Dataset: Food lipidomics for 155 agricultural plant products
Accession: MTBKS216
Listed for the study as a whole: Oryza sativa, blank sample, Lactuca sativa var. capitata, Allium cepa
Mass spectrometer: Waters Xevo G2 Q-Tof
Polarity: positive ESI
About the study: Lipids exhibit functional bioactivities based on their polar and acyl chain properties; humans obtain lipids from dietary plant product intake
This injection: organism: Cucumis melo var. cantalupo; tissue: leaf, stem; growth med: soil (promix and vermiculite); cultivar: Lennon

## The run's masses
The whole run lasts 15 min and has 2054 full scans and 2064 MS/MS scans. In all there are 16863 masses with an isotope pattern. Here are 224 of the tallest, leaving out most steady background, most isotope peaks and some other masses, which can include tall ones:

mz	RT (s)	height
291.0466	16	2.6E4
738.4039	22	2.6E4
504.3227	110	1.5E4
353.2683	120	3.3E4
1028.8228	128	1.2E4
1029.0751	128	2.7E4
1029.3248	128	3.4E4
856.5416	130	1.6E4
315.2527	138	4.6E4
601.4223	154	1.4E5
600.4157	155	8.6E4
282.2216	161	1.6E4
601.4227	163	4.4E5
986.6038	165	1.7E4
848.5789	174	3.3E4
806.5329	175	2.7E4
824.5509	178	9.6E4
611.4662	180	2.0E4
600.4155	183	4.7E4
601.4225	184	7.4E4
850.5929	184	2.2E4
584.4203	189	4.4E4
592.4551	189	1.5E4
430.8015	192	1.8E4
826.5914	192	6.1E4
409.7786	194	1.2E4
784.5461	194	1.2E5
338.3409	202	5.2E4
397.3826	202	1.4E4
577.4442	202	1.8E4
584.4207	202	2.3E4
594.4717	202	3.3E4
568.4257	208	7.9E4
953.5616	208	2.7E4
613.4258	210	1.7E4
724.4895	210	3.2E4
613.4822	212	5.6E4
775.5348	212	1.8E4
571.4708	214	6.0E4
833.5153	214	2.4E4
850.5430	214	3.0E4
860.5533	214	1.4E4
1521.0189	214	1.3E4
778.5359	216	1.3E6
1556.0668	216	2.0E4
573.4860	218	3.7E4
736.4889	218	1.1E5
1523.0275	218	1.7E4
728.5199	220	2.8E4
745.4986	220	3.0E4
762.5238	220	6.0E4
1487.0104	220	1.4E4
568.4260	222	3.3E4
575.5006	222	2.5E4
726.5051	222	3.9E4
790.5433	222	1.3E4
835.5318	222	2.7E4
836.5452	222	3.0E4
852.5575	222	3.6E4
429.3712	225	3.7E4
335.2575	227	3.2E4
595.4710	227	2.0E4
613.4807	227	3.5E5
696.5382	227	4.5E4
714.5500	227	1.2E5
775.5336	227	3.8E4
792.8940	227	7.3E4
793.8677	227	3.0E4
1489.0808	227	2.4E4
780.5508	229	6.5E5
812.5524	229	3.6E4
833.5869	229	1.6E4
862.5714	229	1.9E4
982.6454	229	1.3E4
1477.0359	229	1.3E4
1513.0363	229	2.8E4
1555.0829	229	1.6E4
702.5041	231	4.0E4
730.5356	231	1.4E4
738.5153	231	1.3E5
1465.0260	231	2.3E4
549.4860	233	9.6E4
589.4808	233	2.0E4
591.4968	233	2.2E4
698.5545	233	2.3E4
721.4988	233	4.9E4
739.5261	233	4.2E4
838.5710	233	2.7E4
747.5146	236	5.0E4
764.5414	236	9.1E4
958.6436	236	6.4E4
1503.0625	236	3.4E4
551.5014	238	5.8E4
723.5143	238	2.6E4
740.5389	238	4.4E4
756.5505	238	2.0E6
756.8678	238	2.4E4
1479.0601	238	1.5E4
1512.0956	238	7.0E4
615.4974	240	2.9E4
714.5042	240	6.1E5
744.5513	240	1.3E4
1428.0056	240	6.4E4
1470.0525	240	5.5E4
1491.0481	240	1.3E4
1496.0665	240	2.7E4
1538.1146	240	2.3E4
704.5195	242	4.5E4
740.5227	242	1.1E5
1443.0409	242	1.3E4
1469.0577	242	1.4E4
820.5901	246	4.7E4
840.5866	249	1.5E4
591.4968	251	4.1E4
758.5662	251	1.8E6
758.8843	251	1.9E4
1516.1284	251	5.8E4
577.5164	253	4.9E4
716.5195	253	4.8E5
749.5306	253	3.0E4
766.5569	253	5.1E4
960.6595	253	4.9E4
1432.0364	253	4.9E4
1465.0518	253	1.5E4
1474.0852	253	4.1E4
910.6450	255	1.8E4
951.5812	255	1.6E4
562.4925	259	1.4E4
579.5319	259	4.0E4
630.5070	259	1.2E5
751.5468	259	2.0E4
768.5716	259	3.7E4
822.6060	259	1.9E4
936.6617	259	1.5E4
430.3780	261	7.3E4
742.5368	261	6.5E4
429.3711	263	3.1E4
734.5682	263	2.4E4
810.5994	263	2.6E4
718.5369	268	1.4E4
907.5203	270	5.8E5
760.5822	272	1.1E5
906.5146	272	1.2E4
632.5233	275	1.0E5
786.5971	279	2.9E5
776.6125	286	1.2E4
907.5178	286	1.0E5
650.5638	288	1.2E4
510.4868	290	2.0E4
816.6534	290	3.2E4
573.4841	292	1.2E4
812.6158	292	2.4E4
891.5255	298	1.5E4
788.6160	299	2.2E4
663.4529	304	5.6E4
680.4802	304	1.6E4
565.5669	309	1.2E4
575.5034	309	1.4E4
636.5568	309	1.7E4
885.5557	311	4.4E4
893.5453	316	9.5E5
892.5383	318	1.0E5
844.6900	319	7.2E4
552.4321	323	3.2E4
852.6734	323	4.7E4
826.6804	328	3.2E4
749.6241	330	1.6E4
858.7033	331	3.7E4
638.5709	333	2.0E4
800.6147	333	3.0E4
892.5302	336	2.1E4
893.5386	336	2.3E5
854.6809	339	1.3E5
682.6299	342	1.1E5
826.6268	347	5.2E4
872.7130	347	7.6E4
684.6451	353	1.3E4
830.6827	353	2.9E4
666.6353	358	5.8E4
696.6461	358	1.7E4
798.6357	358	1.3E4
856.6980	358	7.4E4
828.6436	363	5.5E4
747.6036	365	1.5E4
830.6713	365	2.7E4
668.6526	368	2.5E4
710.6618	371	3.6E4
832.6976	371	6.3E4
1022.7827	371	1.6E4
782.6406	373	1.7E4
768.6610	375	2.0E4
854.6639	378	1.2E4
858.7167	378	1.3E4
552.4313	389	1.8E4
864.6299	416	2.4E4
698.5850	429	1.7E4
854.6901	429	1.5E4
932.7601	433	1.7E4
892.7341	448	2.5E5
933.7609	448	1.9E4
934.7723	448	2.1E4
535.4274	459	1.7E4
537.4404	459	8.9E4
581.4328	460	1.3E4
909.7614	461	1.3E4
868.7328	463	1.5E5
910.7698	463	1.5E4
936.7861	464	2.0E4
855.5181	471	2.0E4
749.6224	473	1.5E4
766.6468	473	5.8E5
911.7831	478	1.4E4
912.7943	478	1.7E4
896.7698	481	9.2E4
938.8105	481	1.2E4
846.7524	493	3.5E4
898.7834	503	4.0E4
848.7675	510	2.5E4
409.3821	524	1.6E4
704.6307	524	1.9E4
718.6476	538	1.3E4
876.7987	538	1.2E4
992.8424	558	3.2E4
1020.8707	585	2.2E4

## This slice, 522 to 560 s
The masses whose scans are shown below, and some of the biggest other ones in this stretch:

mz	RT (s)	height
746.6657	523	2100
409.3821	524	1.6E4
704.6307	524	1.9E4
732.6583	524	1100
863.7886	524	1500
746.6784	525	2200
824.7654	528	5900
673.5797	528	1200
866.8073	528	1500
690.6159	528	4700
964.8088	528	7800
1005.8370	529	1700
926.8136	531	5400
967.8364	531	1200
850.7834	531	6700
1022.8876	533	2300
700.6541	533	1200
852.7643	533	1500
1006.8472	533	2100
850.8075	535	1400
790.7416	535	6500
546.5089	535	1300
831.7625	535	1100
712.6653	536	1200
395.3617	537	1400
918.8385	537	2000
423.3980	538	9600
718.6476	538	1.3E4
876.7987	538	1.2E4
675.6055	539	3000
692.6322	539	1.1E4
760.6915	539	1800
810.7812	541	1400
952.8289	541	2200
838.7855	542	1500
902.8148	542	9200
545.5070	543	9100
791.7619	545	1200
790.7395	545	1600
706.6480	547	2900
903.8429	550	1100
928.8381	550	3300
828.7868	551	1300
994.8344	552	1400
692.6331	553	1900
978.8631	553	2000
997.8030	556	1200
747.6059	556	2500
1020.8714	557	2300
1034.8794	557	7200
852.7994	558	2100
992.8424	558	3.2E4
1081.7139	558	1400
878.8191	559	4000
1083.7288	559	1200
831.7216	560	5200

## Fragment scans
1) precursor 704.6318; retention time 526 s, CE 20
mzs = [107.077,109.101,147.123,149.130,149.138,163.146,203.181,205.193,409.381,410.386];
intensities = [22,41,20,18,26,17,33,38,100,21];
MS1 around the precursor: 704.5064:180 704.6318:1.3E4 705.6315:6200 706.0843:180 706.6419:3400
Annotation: Assigned ions: 409.381 C30H49+, 109.101 C8H13+. C48H82NO2+; most likely C48H78O2 as [M+NH4]+. No structure assigned.

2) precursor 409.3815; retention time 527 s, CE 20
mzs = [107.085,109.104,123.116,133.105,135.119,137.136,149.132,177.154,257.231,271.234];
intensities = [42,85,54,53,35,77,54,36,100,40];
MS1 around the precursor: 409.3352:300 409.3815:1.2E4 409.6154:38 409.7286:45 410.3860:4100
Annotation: Comes out with scan 1, whose fragments include this mass, so it may be a piece broken off in the ion source. Going by this scan only: Assigned product ions: 149.132 C11H17+, 123.116 C9H15+, 107.085 C8H11+. Best ion formula, uncertain: C30H49+. Possibly formed in the source. Some main peaks are unassigned, so the spectrum may be mixed.

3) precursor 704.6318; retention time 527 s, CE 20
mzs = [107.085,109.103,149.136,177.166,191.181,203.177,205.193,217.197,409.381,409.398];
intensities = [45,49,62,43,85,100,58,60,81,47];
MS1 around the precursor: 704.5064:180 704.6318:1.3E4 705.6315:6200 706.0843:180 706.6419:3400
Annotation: Assigned ions: 409.381 C30H49+, 217.197 C16H25+, 191.181 C14H23+, 107.085 C8H11+. Best ion formula, uncertain: C48H82NO2+.

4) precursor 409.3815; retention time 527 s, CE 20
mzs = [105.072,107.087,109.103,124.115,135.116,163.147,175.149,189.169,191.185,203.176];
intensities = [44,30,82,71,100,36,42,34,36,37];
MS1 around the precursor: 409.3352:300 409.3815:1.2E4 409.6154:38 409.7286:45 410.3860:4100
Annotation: Elutes with scan 1, which has this ion among its fragments, so it may be a piece broken off in the ion source. Without that clue: Composition C30H49+; not identified further. Possibly formed in the source. Some main peaks are unassigned, so the spectrum may be mixed.

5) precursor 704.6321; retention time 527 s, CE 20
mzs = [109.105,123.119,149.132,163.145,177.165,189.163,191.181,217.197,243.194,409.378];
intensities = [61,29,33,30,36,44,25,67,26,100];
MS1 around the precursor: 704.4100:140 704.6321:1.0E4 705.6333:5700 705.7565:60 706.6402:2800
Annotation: Assigned ions: 217.197 C16H25+, 189.163 C14H21+, 177.165 C13H21+, 149.132 C11H17+. Best ion formula, uncertain: C48H82NO2+. Some main peaks are unassigned, so the spectrum may be mixed.

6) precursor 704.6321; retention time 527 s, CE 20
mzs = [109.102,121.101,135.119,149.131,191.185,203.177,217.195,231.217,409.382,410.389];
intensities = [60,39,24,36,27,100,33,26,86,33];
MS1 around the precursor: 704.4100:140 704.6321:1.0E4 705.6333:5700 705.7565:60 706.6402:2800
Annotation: Composition C48H82NO2+; not identified further. This scan alone may not settle the call.

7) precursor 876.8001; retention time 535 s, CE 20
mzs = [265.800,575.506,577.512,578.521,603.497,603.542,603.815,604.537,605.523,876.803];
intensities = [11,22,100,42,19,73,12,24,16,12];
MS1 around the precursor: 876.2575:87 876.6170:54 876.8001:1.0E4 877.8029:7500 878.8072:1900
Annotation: Composition C55H106NO6+; not identified further. This scan alone may not settle the call.

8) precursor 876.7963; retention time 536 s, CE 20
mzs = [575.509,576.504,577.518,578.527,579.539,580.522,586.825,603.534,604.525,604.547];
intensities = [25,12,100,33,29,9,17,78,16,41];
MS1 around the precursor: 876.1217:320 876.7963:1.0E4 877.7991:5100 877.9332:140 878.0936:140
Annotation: Composition C55H106NO6+; not identified further. This scan alone may not settle the call.

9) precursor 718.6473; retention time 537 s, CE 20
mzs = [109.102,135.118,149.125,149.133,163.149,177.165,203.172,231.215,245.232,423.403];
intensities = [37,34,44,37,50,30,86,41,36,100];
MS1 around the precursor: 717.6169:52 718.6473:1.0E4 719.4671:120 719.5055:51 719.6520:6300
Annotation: Fragments: 163.149 C12H19+, 149.133 C11H17+, 135.118 C10H15+, 109.102 C8H13+. Composition C49H84NO2+; not identified further.

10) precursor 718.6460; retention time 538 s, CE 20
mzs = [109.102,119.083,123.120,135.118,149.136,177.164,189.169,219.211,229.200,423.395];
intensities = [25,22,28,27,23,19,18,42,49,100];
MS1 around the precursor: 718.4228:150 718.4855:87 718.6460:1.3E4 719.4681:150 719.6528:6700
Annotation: Assigned ions: 423.395 C31H51+, 219.211 C16H27+. Likely the lipid CE 22:4 (C49H80O2, [M+NH4]+).

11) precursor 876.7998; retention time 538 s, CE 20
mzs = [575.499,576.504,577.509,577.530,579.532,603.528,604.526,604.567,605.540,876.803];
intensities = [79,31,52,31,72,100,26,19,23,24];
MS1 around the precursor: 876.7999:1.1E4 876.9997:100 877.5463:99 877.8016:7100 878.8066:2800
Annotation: Assigned product ions: 579.532 C37H71O4+, 575.499 C37H67O4+. Composition C55H106NO6+; not identified further. Class: Glycerolipids.

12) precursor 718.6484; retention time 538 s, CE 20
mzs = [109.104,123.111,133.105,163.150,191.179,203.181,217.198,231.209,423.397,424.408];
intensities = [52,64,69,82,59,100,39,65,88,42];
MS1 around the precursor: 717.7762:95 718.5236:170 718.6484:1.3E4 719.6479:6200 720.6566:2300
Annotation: Assigned ions: 423.397 C31H51+, 203.181 C15H23+, 163.150 C12H19+. C49H84NO2+; most likely C49H80O2 as [M+NH4]+. No structure assigned. Some main peaks are unassigned, so the spectrum may be mixed.

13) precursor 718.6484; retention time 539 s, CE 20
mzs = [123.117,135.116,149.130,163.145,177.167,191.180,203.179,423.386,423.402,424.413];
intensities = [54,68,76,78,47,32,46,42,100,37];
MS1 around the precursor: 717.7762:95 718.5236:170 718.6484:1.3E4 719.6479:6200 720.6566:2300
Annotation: Assigned product ions: 423.402 C31H51+, 135.116 C10H15+. Best ion formula, uncertain: C49H84NO2+. Class: Steroids and steroid derivatives.

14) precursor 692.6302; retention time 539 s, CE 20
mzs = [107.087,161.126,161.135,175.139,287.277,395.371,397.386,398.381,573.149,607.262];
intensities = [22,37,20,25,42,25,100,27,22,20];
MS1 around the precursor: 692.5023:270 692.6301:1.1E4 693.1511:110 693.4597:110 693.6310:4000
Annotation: Assigned product ions: 398.381 C28H48N+, 397.386 C29H49+, 395.371 C29H47+, 107.087 C8H11+. Best ion formula, uncertain: C47H82NO2+. Some main peaks are unassigned, so the spectrum may be mixed.

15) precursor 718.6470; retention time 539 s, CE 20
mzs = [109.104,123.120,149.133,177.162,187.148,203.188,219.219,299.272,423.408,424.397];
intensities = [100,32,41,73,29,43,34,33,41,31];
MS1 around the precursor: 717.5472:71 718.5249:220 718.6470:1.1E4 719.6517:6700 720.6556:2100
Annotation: Assigned ions: 177.162 C13H21+, 149.133 C11H17+. Best ion formula, uncertain: C49H84NO2+. Some main peaks are unassigned, so the spectrum may be mixed.

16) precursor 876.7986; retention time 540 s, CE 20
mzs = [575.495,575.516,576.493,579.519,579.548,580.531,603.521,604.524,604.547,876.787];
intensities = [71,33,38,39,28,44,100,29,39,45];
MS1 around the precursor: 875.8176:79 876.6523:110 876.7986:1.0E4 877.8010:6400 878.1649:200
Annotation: Assigned product ions: 604.547 C35H74NO6+, 580.531 C36H70NO4+. Best ion formula, uncertain: C55H106NO6+.

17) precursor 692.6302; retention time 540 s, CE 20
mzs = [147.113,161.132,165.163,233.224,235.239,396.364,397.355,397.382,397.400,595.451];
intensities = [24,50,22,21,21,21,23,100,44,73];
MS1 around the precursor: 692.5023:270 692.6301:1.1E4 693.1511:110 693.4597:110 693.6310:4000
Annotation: Assigned product ions: 397.382 C29H49+, 396.364 C28H46N+, 165.163 C12H21+, 161.132 C12H17+. Best ion formula, uncertain: C47H82NO2+.

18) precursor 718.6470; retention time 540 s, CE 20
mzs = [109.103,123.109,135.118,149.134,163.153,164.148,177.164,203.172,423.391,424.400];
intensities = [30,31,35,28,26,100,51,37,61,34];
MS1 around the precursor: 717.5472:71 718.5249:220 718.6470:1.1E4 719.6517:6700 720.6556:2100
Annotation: Best ion formula, uncertain: C49H84NO2+. Some main peaks are unassigned, so the spectrum may be mixed.

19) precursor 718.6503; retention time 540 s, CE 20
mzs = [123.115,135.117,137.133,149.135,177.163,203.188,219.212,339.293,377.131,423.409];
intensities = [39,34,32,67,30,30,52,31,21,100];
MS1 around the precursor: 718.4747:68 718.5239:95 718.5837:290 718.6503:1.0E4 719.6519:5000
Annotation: Best ion formula, uncertain: C49H84NO2+. This scan alone may not settle the call.

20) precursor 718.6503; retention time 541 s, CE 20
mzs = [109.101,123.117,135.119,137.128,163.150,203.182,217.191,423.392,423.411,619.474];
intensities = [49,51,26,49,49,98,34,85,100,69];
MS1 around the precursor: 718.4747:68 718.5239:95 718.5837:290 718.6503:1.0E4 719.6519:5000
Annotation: Composition C49H84NO2+; not identified further. This scan alone may not settle the call. Some main peaks are unassigned, so the spectrum may be mixed.

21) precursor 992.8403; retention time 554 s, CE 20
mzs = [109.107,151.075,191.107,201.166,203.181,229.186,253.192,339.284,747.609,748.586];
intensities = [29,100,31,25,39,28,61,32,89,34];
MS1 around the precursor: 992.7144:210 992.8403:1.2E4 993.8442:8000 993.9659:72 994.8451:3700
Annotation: Not annotated.

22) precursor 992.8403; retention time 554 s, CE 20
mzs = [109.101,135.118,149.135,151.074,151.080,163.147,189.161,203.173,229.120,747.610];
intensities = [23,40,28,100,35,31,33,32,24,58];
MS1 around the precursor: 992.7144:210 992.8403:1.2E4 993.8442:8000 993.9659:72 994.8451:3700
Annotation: Fragments with one fitting formula: 135.118 C10H15+.

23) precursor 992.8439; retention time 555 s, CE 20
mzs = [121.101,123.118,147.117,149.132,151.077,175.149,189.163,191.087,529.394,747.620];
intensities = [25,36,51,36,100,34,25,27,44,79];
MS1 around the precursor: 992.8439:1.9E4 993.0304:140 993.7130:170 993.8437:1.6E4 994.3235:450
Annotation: Fragments with one fitting formula: 147.117 C11H15+.

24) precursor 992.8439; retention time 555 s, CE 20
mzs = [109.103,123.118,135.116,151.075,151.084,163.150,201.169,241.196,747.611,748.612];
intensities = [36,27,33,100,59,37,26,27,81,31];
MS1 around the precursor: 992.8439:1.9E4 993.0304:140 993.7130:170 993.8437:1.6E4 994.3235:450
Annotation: Fragments with one fitting formula: 123.118 C9H15+.

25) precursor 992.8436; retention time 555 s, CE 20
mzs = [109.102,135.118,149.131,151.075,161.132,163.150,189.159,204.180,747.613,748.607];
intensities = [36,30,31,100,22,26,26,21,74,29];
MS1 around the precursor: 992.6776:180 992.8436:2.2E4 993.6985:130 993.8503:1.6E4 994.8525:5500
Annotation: Fragments with one fitting formula: 135.118 C10H15+, 109.102 C8H13+.

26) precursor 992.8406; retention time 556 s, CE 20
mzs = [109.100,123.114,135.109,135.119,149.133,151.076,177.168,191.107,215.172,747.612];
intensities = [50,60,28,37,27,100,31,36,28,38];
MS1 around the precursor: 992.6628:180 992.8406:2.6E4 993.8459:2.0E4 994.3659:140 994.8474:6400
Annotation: Fragments with one fitting formula: 149.133 C11H17+.

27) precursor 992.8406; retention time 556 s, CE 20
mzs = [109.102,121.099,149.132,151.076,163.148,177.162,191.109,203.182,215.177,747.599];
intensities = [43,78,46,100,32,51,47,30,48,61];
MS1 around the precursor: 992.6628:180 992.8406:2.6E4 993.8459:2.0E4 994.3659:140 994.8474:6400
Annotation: Fragments with one fitting formula: 163.148 C12H19+, 109.102 C8H13+.

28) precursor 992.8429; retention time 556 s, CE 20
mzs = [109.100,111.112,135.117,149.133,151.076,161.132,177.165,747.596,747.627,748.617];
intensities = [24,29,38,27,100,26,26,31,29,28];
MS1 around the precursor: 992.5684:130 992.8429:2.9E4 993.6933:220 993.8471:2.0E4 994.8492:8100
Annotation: Fragments with one fitting formula: 149.133 C11H17+, 135.117 C10H15+.

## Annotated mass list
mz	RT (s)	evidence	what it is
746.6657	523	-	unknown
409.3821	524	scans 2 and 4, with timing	C30H49+, probably an in-source fragment of the molecule that gives 704.6307 (C48H78O2)
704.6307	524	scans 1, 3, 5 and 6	probably C48H78O2 [M+NH4]+
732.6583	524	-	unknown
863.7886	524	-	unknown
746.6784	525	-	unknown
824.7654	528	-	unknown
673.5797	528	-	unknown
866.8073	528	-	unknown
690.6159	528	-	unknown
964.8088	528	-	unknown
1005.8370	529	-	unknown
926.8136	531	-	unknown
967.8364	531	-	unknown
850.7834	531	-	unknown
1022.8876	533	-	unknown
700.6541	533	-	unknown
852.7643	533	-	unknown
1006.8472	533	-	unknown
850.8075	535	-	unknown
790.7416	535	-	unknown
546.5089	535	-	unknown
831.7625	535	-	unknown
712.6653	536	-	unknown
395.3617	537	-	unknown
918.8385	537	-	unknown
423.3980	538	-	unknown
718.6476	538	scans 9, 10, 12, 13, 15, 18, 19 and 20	likely CE 22:4, C49H80O2 [M+NH4]+
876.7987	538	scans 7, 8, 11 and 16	probably C55H106NO6+
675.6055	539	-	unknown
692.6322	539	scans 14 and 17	tentatively C47H82NO2+ (the spectrum may be mixed)
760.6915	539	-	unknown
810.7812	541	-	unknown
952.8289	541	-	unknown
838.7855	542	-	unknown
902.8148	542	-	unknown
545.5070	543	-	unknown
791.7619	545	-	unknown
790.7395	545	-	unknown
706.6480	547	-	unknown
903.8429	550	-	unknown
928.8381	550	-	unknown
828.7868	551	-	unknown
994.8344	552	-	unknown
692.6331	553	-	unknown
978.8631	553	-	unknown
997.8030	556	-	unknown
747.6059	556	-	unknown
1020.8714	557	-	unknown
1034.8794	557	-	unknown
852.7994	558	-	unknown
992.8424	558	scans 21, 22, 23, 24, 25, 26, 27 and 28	unknown
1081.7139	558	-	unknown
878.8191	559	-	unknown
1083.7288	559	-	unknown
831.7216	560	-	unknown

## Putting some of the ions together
- At 524 s, 2 masses probably come from one molecule, C48H78O2: 704.6307 [M+NH4]+ and 409.3821 fragment.